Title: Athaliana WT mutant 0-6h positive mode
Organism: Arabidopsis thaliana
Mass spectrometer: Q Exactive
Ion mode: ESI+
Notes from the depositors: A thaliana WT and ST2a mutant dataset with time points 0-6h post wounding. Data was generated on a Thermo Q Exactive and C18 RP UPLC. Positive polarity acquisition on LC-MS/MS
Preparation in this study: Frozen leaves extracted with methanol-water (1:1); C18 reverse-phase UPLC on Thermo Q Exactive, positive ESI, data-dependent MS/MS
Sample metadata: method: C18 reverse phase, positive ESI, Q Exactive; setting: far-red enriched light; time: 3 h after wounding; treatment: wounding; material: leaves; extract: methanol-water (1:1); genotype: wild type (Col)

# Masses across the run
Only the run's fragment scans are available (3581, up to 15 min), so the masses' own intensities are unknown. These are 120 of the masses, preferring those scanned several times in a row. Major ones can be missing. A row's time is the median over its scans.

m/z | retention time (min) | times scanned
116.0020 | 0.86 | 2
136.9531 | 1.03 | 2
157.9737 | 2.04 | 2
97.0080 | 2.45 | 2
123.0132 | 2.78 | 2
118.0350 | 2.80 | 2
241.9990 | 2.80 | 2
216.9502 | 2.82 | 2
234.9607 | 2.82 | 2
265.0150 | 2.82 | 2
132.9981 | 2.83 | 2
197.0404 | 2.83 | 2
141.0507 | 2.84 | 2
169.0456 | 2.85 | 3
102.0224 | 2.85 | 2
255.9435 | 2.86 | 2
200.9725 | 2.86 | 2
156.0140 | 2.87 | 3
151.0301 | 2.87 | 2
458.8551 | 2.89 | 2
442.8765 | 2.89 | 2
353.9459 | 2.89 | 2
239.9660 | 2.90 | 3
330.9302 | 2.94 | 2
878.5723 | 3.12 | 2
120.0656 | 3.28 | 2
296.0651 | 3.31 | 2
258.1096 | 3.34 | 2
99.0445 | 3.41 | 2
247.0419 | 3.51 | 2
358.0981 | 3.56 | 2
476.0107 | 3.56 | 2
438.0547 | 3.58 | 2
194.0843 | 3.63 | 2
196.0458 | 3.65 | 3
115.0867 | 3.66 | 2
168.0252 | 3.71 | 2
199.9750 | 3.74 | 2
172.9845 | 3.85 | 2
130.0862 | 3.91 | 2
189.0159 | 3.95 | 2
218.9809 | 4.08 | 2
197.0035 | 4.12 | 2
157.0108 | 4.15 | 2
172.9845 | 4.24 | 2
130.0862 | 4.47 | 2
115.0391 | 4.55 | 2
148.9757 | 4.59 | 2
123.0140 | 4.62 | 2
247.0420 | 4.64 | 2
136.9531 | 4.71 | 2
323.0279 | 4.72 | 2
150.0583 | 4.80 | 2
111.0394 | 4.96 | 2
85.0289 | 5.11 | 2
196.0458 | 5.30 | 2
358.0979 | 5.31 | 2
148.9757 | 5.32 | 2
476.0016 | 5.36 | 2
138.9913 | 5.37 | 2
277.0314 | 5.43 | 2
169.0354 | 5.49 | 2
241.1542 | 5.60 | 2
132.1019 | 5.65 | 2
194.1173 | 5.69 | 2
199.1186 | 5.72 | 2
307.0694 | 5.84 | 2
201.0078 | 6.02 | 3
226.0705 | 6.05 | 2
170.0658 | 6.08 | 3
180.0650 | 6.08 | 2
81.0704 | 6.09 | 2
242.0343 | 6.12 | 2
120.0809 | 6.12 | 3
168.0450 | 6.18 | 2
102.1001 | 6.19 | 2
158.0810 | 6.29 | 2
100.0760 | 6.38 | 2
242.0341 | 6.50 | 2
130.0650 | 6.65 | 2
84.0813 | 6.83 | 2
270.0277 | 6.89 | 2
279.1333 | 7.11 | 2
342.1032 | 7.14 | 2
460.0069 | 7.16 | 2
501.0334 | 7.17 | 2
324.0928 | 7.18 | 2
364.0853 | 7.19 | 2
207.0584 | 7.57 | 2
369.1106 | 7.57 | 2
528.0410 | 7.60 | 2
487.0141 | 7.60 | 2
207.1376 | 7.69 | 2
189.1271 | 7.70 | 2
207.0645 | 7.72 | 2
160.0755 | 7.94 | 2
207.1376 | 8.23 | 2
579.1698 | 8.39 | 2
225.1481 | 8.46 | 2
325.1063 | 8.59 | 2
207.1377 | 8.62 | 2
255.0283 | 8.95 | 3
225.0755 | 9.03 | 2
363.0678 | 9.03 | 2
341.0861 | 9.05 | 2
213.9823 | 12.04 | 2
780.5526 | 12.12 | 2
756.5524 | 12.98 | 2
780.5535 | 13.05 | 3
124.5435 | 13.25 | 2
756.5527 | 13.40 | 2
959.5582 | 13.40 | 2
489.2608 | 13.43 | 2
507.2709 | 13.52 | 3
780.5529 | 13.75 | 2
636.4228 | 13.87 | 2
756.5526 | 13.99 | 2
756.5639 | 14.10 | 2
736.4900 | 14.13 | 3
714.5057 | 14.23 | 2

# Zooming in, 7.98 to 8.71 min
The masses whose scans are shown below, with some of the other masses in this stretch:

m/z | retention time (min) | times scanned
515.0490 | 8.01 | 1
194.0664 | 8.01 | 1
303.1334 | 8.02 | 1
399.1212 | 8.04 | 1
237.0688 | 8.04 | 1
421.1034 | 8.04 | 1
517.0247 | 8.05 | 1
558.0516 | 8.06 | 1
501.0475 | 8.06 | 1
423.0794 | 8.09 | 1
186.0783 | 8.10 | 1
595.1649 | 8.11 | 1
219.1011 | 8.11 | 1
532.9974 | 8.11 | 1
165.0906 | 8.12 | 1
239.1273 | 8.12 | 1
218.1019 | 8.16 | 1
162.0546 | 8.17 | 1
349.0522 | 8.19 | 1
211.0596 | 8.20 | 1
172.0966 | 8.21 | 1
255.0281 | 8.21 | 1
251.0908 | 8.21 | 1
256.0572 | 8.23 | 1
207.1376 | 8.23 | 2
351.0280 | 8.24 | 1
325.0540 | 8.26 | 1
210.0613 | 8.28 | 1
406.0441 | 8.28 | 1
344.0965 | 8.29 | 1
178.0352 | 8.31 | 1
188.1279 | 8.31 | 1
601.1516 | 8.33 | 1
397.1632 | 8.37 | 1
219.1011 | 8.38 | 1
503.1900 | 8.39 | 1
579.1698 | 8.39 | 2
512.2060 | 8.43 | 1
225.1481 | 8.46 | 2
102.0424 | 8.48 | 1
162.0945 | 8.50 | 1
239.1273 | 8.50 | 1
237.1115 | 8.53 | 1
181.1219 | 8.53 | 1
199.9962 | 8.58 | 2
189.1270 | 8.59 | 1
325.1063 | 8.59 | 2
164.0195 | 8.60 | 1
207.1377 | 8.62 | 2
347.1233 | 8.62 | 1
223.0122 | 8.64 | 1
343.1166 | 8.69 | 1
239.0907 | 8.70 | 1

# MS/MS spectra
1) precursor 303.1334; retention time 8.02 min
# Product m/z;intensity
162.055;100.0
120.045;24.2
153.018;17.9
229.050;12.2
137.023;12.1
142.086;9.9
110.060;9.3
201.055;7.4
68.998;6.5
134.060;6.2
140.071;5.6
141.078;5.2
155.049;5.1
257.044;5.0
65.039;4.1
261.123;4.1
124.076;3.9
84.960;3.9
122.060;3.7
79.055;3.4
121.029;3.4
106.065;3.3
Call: Formula C16H18N2O4 ([M+H]+), rings plus double bonds: 9. No structure assigned.
Annotated peaks: 65.039 = C5H5+; 68.998 = C3HO2+; 110.060 = C6H8NO+; 120.045 = C7H6NO+; 134.060 = C8H8NO+; 137.023 = C7H5O3+; 140.071 = C7H10NO2+; 142.086 = C7H12NO2+; 153.018 = C7H5O4+; 155.049 = C11H7O+; 162.055 = C9H8NO2+; 201.055 = C12H9O3+; 229.050 = C13H9O4+ loss of C3H10N2; 261.123 = C14H17N2O3+ loss of C2H2O

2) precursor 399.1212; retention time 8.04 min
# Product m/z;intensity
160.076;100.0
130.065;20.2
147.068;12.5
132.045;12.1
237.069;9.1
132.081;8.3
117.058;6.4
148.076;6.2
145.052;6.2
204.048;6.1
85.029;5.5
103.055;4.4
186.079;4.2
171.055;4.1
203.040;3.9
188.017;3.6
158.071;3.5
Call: Ion C17H23N2O7S+, likely [M+H]+ of C17H22N2O7S; structure open. Estimated probability 0.97.
Annotated peaks: 85.029 = C4H5O2+; 103.055 = C8H7+; 130.065 = C9H8N+; 132.045 = C8H6NO+; 132.081 = C9H10N+; 147.068 = C9H9NO+•; 148.076 = C9H10NO+; 160.076 = C10H10NO+; 171.055 = C10H7N2O+; 204.048 = C11H10NOS+; 237.069 = C11H13N2O2S+
Chance of each structure for C17H22N2O7S [M+H]+: COc1cccc2[nH]cc(CC(=NO)SC3OC(CO)C(O)C(O)C3O)c12: 0.43; COc1cccc2[nH]cc(CC(S)=NOC3OC(CO)C(O)C(O)C3O)c12 (in silico): 0.04; something else: 0.53

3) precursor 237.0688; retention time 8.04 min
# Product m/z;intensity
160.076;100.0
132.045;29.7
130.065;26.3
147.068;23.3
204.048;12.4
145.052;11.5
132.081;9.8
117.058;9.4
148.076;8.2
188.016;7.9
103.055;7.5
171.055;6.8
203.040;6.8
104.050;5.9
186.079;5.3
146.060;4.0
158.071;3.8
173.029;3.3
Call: Ion C11H13N2O2S+, likely [M+H]+ of C11H12N2O2S; structure open. Estimated probability 0.99. Class: Indoles and derivatives.
Annotated peaks: 103.055 = C8H7+; 104.050 = C7H6N+; 130.065 = C9H8N+; 132.045 = C8H6NO+; 132.081 = C9H10N+; 145.052 = C9H7NO+•; 146.060 = C9H8NO+ loss of C2H5NOS; 147.068 = C9H9NO+•; 148.076 = C9H10NO+ loss of C2H3NOS; 160.076 = C10H10NO+ loss of CH3NOS; 171.055 = C10H7N2O+; 188.016 = C10H6NOS+

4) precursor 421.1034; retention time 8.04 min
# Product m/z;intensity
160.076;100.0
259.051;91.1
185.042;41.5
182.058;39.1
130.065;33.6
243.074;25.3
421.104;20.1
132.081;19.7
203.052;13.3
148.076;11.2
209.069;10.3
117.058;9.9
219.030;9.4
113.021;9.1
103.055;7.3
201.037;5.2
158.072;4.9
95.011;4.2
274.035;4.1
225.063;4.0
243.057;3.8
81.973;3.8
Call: Comes out with scan 2, and the two masses fit one molecule, C17H22N2O7S, as [M+H]+ there and [M+Na]+ here. Tentatively COc1cccc2[nH]cc(CC(=NO)SC3OC(CO)C(O)C(O)C3O)c12 or a related isomer (C17H22N2O7S, [M+Na]+). Estimated probability 0.51.
Annotated peaks: 95.011 = C3H4NaO2+; 103.055 = C8H7+; 113.021 = C3H6NaO3+; 130.065 = C9H8N+; 132.081 = C9H10N+; 148.076 = C9H10NO+; 160.076 = C10H10NO+; 182.058 = C10H9NNaO+; 209.069 = C11H10N2NaO+; 243.074 = C11H12N2NaO3+; 259.051 = C11H12N2NaO2S+; 421.104 = C17H22N2NaO7S+ precursor
Chance of each structure for C17H22N2O7S [M+Na]+: COc1cccc2[nH]cc(CC(=NO)SC3OC(CO)C(O)C(O)C3O)c12: 0.38; COn1cc(CC(=NO)SC2OC(CO)C(O)C(O)C2O)c2ccccc21 (in silico): 0.04; something else: 0.58

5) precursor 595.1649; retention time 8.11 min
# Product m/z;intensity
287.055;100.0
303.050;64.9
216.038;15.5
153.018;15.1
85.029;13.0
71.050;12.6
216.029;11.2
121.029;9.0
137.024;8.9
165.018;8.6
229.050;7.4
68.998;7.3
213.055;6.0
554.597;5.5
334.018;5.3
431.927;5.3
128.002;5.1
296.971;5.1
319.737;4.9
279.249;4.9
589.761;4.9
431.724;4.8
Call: The ion is C27H31O15+. Estimated probability 1.00.
Annotated peaks: 68.998 = C3HO2+; 71.050 = C4H7O+; 85.029 = C4H5O2+; 121.029 = C7H5O2+; 137.024 = C7H5O3+; 153.018 = C7H5O4+; 165.018 = C8H5O4+; 213.055 = C13H9O3+; 229.050 = C13H9O4+; 287.055 = C15H11O6+; 303.050 = C15H11O7+

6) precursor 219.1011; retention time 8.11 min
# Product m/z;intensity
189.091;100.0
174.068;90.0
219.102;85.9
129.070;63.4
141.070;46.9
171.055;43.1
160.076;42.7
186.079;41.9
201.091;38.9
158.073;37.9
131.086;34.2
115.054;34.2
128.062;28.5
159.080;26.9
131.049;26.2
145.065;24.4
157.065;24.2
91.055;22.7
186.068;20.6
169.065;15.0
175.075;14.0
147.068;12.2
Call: The ion is C13H15O3+. Estimated probability 1.00.
Annotated peaks: 91.055 = C7H7+; 115.054 = C9H7+; 128.062 = C10H8+•; 129.070 = C10H9+ loss of C3H6O3; 131.049 = C9H7O+ loss of C4H8O2; 131.086 = C10H11+ loss of C3H4O3; 141.070 = C11H9+ loss of C2H6O3; 145.065 = C10H9O+ loss of C3H6O2; 157.065 = C11H9O+ loss of C2H6O2; 158.073 = C11H10O+•; 159.080 = C11H11O+ loss of C2H4O2; 169.065 = C12H9O+; 174.068 = C11H10O2+•; 175.075 = C11H11O2+ loss of C2H4O; 186.068 = C12H10O2+•; 189.091 = C12H13O2+ loss of CH2O; 201.091 = C13H13O2+ loss of H2O; 219.102 = C13H15O3+ precursor

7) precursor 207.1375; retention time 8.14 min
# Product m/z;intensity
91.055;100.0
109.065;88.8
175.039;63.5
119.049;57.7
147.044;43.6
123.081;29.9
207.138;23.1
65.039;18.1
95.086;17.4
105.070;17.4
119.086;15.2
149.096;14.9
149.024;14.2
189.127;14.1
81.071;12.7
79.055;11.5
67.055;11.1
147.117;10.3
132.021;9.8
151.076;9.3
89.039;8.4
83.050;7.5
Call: The ion is C13H19O2+. Estimated probability 0.99.
Annotated peaks: 65.039 = C5H5+; 67.055 = C5H7+; 79.055 = C6H7+; 81.071 = C6H9+; 83.050 = C5H7O+; 89.039 = C7H5+; 91.055 = C7H7+; 95.086 = C7H11+; 105.070 = C8H9+; 109.065 = C7H9O+ loss of C6H10O; 119.049 = C8H7O+ loss of C5H12O; 119.086 = C9H11+ loss of C4H8O2; 123.081 = C8H11O+ loss of C5H8O; 147.117 = C11H15+ loss of C2H4O2; 149.096 = C10H13O+ loss of C3H6O; 151.076 = C9H11O2+ loss of C4H8; 189.127 = C13H17O+ loss of H2O; 207.138 = C13H19O2+ precursor

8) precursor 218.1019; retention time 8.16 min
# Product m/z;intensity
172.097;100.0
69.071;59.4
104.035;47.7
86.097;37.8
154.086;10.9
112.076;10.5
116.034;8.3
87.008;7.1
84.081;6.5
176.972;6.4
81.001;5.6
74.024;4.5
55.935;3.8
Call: Ion C9H16NO5+, likely [M+H]+ of C9H15NO5; structure open. Estimated probability 0.99.
Annotated peaks: 69.071 = C5H9+; 74.024 = C2H4NO2+; 84.081 = C5H10N+; 86.097 = C5H12N+; 87.008 = C3H3O3+; 104.035 = C3H6NO3+; 112.076 = C6H10NO+; 116.034 = C4H6NO3+; 154.086 = C8H12NO2+ loss of CH2O2 + H2O; 172.097 = C8H14NO3+ loss of CH2O2
Chance of each structure for C9H15NO5 [M+H]+: 2-[(2-carboxyacetyl)amino]-3-methylpentanoic acid, CCC(C)C(NC(=O)CC(=O)O)C(=O)O (in silico): 0.19; something else: 0.81

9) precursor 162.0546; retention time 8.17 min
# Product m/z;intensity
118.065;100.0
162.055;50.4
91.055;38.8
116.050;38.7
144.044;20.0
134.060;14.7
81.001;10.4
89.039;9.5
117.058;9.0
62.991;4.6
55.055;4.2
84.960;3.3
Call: [M+H]+ of Indole-3-carboxylic acid (C9H7NO2); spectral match. O=C(O)c1c[nH]c2ccccc12.
Annotated peaks: 89.039 = C7H5+ loss of C2H3NO2; 91.055 = C7H7+ loss of C2HNO2; 116.050 = C8H6N+ loss of CH2O2; 118.065 = C8H8N+ loss of CO2; 134.060 = C8H8NO+ loss of CO; 144.044 = C9H6NO+ loss of H2O; 162.055 = C9H8NO2+ precursor

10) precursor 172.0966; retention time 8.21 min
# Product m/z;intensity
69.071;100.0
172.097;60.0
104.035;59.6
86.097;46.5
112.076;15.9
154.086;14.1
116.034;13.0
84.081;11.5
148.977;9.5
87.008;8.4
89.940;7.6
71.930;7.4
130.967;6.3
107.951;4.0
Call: The ion is C8H14NO3+. Possibly formed in the source. Estimated probability 0.99.
Annotated peaks: 69.071 = C5H9+; 84.081 = C5H10N+ loss of C3H4O3; 86.097 = C5H12N+ loss of C3H2O3; 87.008 = C3H3O3+ loss of C5H11N; 104.035 = C3H6NO3+ loss of C5H8; 112.076 = C6H10NO+ loss of C2H4O2; 116.034 = C4H6NO3+ loss of C4H8; 154.086 = C8H12NO2+ loss of H2O; 172.097 = C8H14NO3+ precursor

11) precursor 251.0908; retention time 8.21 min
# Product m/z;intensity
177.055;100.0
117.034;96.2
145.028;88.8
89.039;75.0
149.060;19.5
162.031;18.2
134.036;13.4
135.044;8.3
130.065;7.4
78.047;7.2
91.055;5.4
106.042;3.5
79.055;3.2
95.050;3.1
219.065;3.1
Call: Ion C13H15O5+, likely [M+H]+ of C13H14O5; structure open. Estimated probability 0.86.
Annotated peaks: 89.039 = C7H5+; 91.055 = C7H7+; 117.034 = C8H5O+; 134.036 = C8H6O2+•; 135.044 = C8H7O2+; 145.028 = C9H5O2+; 149.060 = C9H9O2+; 162.031 = C9H6O3+•; 177.055 = C10H9O3+ loss of C3H6O2
Chance of each structure for C13H14O5 [M+H]+: COC(=O)C=Cc1ccc(OC(C)=O)c(OC)c1: 0.06; 2-oxopropyl 3-(4-hydroxy-3-methoxyphenyl)prop-2-enoate, COc1cc(C=CC(=O)OCC(C)=O)ccc1O: 0.04; COc1cc(C=CC(=O)OCC2CO2)ccc1O: 0.04; something else: 0.86

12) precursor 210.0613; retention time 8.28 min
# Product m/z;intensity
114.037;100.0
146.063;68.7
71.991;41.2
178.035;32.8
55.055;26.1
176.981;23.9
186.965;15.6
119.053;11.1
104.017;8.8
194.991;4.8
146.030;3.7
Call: Ion C7H16NO2S2+, likely [M+H]+ of C7H15NO2S2; structure open. Estimated probability 0.93.
Annotated peaks: 55.055 = C4H7+; 71.991 = C2H2NS+; 104.017 = C3H6NOS+; 114.037 = C5H8NS+; 119.053 = C5H11OS+ loss of C2H5NOS; 146.063 = C6H12NOS+ loss of CH4OS; 178.035 = C6H12NOS2+ loss of CH4O

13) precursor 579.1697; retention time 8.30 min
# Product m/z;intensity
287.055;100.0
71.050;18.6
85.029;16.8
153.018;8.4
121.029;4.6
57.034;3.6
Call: [M+H]+, C27H30O14, CC1OC(Oc2cc(O)c3c(=O)c(OC4OC(C)C(O)C(O)C4O)c(-c4ccc(O)cc4)oc3c2)C(O)C(O)C1O, Kaempferitrin [level 2] Regioisomers cannot be ruled out by MS2.
Annotated peaks: 57.034 = C3H5O+; 71.050 = C4H7O+; 85.029 = C4H5O2+; 121.029 = C7H5O2+; 153.018 = C7H5O4+

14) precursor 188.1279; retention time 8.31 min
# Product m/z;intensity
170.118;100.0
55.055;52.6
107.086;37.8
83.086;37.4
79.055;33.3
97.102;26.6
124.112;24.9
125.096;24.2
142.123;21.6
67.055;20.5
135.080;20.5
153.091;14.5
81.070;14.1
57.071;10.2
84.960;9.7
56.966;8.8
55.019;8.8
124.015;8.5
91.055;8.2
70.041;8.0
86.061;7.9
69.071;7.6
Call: Ion C9H18NO3+, likely [M+H]+ of C9H17NO3; structure open. Estimated probability 0.93. Class: Fatty Acyls.
Annotated peaks: 55.019 = C3H3O+; 55.055 = C4H7+; 57.071 = C4H9+; 67.055 = C5H7+; 69.071 = C5H9+; 79.055 = C6H7+; 81.070 = C6H9+; 83.086 = C6H11+; 86.061 = C4H8NO+; 91.055 = C7H7+; 97.102 = C7H13+ loss of C2H5NO3; 107.086 = C8H11+; 124.112 = C8H14N+ loss of CH2O2 + H2O; 125.096 = C8H13O+ loss of CH5NO2; 135.080 = C9H11O+ loss of 2 H2O + NH3; 142.123 = C8H16NO+ loss of CH2O2; 153.091 = C9H13O2+ loss of H2O + NH3; 170.118 = C9H16NO2+ loss of H2O
Chance of each structure for C9H17NO3 [M+H]+: 9-amino-9-oxononanoic acid, NC(=O)CCCCCCCC(=O)O: 0.41; something else: 0.59

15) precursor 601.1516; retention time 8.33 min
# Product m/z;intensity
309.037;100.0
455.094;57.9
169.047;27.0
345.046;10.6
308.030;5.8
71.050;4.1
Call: Elutes with scan 13, and together they fit one molecule, C27H30O14, as [M+H]+ there and [M+Na]+ here. Kaempferitrin, CC1OC(Oc2cc(O)c3c(=O)c(OC4OC(C)C(O)C(O)C4O)c(-c4ccc(O)cc4)oc3c2)C(O)C(O)C1O or a close isomer (C27H30O14, [M+Na]+). Estimated probability 0.97. Class: Flavonoids.
Annotated peaks: 71.050 = C4H7O+; 169.047 = C6H10NaO4+; 309.037 = C15H10NaO6+; 345.046 = C13H13O11+
Chance of each structure for C27H30O14 [M+Na]+: Kaempferitrin, CC1OC(Oc2cc(O)c3c(=O)c(OC4OC(C)C(O)C(O)C4O)c(-c4ccc(O)cc4)oc3c2)C(O)C(O)C1O: 0.38; CC(O)C1OC(Oc2c(-c3ccc(O)cc3)oc3cc(OC4OC(C)C(O)C(O)C4O)cc(O)c3c2=O)C(O)C1O: 0.04; something else: 0.58

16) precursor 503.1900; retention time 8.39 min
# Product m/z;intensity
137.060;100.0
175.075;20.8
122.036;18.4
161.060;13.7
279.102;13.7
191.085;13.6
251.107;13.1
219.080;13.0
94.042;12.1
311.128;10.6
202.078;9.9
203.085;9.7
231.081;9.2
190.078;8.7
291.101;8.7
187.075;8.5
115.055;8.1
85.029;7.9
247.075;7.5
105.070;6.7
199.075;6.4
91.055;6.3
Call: The ion is C26H31O10+. Estimated probability 1.00. Class: 2-arylbenzofuran flavonoids.
Annotated peaks: 85.029 = C4H5O2+; 91.055 = C7H7+; 94.042 = C6H6O+•; 105.070 = C8H9+; 115.055 = C9H7+; 122.036 = C7H6O2+•; 137.060 = C8H9O2+; 161.060 = C10H9O2+; 175.075 = C11H11O2+; 187.075 = C12H11O2+; 191.085 = C15H11+; 199.075 = C13H11O2+; 203.085 = C16H11+; 219.080 = C16H11O+; 231.081 = C17H11O+; 247.075 = C17H11O2+; 251.107 = C17H15O2+; 279.102 = C18H15O3+; 311.128 = C19H19O4+

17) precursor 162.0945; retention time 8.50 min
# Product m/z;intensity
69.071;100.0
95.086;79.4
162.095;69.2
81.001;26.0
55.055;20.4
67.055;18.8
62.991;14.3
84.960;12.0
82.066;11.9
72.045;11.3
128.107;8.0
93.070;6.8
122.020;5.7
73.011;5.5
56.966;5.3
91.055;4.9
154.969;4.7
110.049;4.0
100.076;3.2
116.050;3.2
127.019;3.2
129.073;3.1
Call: Ion C7H16NOS+, likely [M+H]+ of C7H15NOS; structure open. Estimated probability 0.95.
Annotated peaks: 55.055 = C4H7+; 62.991 = CH3OS+ loss of C6H13N; 67.055 = C5H7+; 69.071 = C5H9+ loss of C2H7NOS; 72.045 = C3H6NO+ loss of C4H10S; 73.011 = C3H5S+ loss of C4H11NO; 82.066 = C5H8N+; 93.070 = C7H9+; 95.086 = C7H11+; 128.107 = C7H14NO+ loss of H2S; 162.095 = C7H16NOS+ precursor

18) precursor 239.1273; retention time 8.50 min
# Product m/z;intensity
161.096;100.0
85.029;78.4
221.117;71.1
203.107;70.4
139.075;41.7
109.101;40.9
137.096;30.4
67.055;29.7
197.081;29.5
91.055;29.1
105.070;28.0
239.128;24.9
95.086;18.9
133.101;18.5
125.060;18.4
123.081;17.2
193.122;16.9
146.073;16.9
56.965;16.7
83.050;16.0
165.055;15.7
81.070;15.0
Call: Ion C13H19O4+, likely [M+H]+ of C13H18O4; structure open. Estimated probability 0.94.
Annotated peaks: 67.055 = C5H7+; 81.070 = C6H9+; 83.050 = C5H7O+; 85.029 = C4H5O2+; 91.055 = C7H7+; 95.086 = C7H11+; 105.070 = C8H9+; 109.101 = C8H13+; 123.081 = C8H11O+; 125.060 = C7H9O2+; 133.101 = C10H13+; 137.096 = C9H13O+; 139.075 = C8H11O2+; 146.073 = C10H10O+•; 161.096 = C11H13O+ loss of C2H6O3; 165.055 = C9H9O3+ loss of C4H10O; 193.122 = C12H17O2+ loss of CH2O2; 197.081 = C10H13O4+ loss of C3H6; 203.107 = C13H15O2+ loss of 2 H2O; 221.117 = C13H17O3+ loss of H2O; 239.128 = C13H19O4+ precursor

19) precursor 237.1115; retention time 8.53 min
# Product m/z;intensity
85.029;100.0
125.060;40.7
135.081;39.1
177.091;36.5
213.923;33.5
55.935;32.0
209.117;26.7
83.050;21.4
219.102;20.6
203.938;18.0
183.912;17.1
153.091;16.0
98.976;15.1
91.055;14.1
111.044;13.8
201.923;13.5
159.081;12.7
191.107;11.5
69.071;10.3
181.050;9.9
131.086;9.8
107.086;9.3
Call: The ion is C13H17O4+. Estimated probability 0.99.
Annotated peaks: 69.071 = C5H9+; 83.050 = C5H7O+; 85.029 = C4H5O2+; 91.055 = C7H7+; 107.086 = C8H11+; 111.044 = C6H7O2+; 125.060 = C7H9O2+; 131.086 = C10H11+; 135.081 = C9H11O+; 153.091 = C9H13O2+ loss of C4H4O2; 159.081 = C11H11O+ loss of C2H6O3; 177.091 = C11H13O2+ loss of C2H4O2; 181.050 = C9H9O4+ loss of C4H8; 191.107 = C12H15O2+ loss of CH2O2; 209.117 = C12H17O3+ loss of CO; 219.102 = C13H15O3+ loss of H2O

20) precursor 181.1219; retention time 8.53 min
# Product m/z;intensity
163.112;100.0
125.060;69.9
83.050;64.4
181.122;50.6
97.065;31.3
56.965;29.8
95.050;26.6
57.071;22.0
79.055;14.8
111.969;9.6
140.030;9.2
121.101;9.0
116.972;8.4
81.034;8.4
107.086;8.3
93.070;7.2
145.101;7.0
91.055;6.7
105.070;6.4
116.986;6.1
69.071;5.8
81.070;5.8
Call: The ion is C11H17O2+. Estimated probability 1.00.
Annotated peaks: 57.071 = C4H9+; 69.071 = C5H9+; 79.055 = C6H7+; 81.034 = C5H5O+; 81.070 = C6H9+; 83.050 = C5H7O+ loss of C6H10O; 91.055 = C7H7+ loss of C4H10O2; 93.070 = C7H9+ loss of C4H8O2; 95.050 = C6H7O+ loss of C5H10O; 97.065 = C6H9O+ loss of C5H8O; 105.070 = C8H9+ loss of C3H8O2; 107.086 = C8H11+ loss of C3H6O2; 121.101 = C9H13+ loss of C2H4O2; 125.060 = C7H9O2+ loss of C4H8; 145.101 = C11H13+ loss of 2 H2O; 163.112 = C11H15O+ loss of H2O; 181.122 = C11H17O2+ precursor

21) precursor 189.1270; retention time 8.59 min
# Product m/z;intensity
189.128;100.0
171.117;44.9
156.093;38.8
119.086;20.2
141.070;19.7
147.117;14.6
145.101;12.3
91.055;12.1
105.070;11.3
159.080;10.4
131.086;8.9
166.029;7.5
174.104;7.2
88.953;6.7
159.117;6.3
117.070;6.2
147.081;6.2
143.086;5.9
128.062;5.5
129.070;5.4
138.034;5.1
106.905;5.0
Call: The ion is C13H17O+. Estimated probability 1.00.
Annotated peaks: 91.055 = C7H7+ loss of C6H10O; 105.070 = C8H9+ loss of C5H8O; 117.070 = C9H9+ loss of C4H8O; 119.086 = C9H11+ loss of C4H6O; 128.062 = C10H8+•; 129.070 = C10H9+ loss of C3H8O; 131.086 = C10H11+ loss of C3H6O; 141.070 = C11H9+; 143.086 = C11H11+ loss of C2H6O; 145.101 = C11H13+ loss of C2H4O; 147.081 = C10H11O+ loss of C3H6; 147.117 = C11H15+ loss of C2H2O; 156.093 = C12H12+•; 159.080 = C11H11O+ loss of C2H6; 159.117 = C12H15+ loss of CH2O; 171.117 = C13H15+ loss of H2O; 174.104 = C12H14O+•; 189.128 = C13H17O+ precursor

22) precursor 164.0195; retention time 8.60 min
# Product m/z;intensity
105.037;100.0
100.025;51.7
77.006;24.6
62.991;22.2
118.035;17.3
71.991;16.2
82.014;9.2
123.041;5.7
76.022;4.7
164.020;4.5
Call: [M+H]+ of C5H9NOS2, probably Iberin, C[S+]([O-])CCCN=C=S. Estimated probability 0.79.
Annotated peaks: 62.991 = CH3OS+; 71.991 = C2H2NS+ loss of C3H8OS; 76.022 = C2H6NS+ loss of C3H4OS; 77.006 = C2H5OS+ loss of C3H5NS; 105.037 = C4H9OS+ loss of CHNS; 164.020 = C5H10NOS2+ precursor
Chance of each structure for C5H9NOS2 [M+H]+: Iberin, C[S+]([O-])CCCN=C=S: 0.79; something else: 0.21

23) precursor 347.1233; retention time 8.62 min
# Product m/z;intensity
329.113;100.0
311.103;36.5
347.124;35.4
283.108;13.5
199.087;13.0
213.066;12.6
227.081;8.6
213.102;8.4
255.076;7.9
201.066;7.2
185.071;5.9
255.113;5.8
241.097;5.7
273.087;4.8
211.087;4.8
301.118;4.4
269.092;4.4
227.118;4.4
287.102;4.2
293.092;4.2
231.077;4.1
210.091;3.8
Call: Ion C17H19N2O6+, likely [M+H]+ of C17H18N2O6; structure open. Estimated probability 0.89.
Annotated peaks: 185.071 = C11H9N2O+; 199.087 = C12H11N2O+; 201.066 = C11H9N2O2+; 211.087 = C13H11N2O+; 213.066 = C12H9N2O2+; 213.102 = C13H13N2O+; 227.081 = C13H11N2O2+; 227.118 = C14H15N2O+; 231.077 = C12H11N2O3+; 241.097 = C14H13N2O2+; 269.092 = C15H13N2O3+ loss of C2H6O3; 273.087 = C14H13N2O4+ loss of C3H6O2; 283.108 = C16H15N2O3+ loss of CH2O2 + H2O; 293.092 = C17H13N2O3+ loss of 3 H2O; 301.118 = C16H17N2O4+ loss of CH2O2; 311.103 = C17H15N2O4+ loss of 2 H2O; 329.113 = C17H17N2O5+ loss of H2O; 347.124 = C17H19N2O6+ precursor

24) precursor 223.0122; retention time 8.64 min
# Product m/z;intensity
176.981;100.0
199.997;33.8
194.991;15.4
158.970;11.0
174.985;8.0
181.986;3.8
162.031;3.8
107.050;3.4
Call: Reads as metal adduct ion. Estimated probability 0.66.

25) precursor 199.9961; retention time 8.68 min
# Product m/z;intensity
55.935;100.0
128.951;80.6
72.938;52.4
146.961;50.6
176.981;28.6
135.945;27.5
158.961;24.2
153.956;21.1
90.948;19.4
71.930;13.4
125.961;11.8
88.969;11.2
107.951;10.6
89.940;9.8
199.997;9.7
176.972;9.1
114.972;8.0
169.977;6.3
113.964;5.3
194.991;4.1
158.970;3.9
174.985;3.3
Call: Reads as inorganic or metal-containing ion. Estimated probability 0.80.

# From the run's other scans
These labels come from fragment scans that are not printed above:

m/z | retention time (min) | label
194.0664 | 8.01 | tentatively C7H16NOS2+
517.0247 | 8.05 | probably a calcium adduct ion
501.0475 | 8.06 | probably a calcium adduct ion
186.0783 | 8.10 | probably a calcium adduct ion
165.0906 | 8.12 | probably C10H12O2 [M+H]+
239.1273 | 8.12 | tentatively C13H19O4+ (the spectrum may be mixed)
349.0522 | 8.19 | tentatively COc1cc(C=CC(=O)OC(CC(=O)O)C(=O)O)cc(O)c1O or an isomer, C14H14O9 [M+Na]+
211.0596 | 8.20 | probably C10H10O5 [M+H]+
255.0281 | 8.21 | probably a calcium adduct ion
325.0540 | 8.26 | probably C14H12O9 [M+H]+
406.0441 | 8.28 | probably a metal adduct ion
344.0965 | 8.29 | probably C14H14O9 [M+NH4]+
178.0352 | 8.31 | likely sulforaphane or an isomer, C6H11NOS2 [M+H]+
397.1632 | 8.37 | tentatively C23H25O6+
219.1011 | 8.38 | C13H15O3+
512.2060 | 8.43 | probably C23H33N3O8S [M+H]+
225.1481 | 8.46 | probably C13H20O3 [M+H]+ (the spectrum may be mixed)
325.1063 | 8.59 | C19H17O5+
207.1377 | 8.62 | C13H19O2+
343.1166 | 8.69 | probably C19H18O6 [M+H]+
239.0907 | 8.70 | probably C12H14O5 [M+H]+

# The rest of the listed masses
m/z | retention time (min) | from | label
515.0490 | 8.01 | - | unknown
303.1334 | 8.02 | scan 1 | probably C16H18N2O4 [M+H]+
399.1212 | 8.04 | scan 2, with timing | probably [M+H]+ of the molecule that gives 421.1034 (C17H22N2O7S)
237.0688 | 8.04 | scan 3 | probably C11H12N2O2S [M+H]+
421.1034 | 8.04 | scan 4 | tentatively COc1cccc2[nH]cc(CC(=NO)SC3OC(CO)C(O)C(O)C3O)c12 or an isomer, C17H22N2O7S [M+Na]+
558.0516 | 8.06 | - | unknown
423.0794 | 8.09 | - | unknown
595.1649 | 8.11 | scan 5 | C27H31O15+
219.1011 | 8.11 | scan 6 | C13H15O3+
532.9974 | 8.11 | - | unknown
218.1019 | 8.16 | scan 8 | probably C9H15NO5 [M+H]+
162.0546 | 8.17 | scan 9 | putatively Indole-3-carboxylic acid, C9H7NO2 [M+H]+
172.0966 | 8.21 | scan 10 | C8H14NO3+
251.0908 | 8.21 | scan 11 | probably C13H14O5 [M+H]+
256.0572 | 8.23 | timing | probably [M+K]+ of the molecule that gives 218.1019 (C9H15NO5)
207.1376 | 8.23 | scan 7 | C13H19O2+
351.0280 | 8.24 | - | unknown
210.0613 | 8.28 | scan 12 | probably C7H15NO2S2 [M+H]+
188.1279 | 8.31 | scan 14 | probably C9H17NO3 [M+H]+
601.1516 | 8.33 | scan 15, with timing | probably [M+Na]+ of the molecule that gives 579.1698 (putatively Kaempferitrin or an isomer)
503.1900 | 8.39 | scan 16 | C26H31O10+
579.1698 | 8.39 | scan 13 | putatively Kaempferitrin or an isomer, C27H30O14 [M+H]+
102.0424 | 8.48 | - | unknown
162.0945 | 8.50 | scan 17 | probably C7H15NOS [M+H]+
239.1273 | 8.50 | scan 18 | probably C13H18O4 [M+H]+
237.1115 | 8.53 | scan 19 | C13H17O4+
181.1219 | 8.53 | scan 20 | C11H17O2+
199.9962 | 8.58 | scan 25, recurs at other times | probably an inorganic or metal-containing ion (perhaps background, or a peak's tail)
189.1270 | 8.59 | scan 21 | C13H17O+
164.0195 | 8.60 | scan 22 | likely Iberin, C5H9NOS2 [M+H]+
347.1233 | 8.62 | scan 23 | probably C17H18N2O6 [M+H]+
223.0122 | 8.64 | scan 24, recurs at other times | probably a metal adduct ion (perhaps background, or a peak's tail)

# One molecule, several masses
- At 8.04 min, 2 masses probably come from one molecule, tentatively COc1cccc2[nH]cc(CC(=NO)SC3OC(CO)C(O)C(O)C3O)c12 or an isomer (C17H22N2O7S): 421.1034 [M+Na]+ and 399.1212 [M+H]+.
- At 8.16 min, 2 masses probably come from one molecule, C9H15NO5: 218.1019 [M+H]+ and 256.0572 [M+K]+.
- At 8.39 min, 2 masses probably come from one molecule, putatively Kaempferitrin or an isomer (C27H30O14): 579.1698 [M+H]+ and 601.1516 [M+Na]+.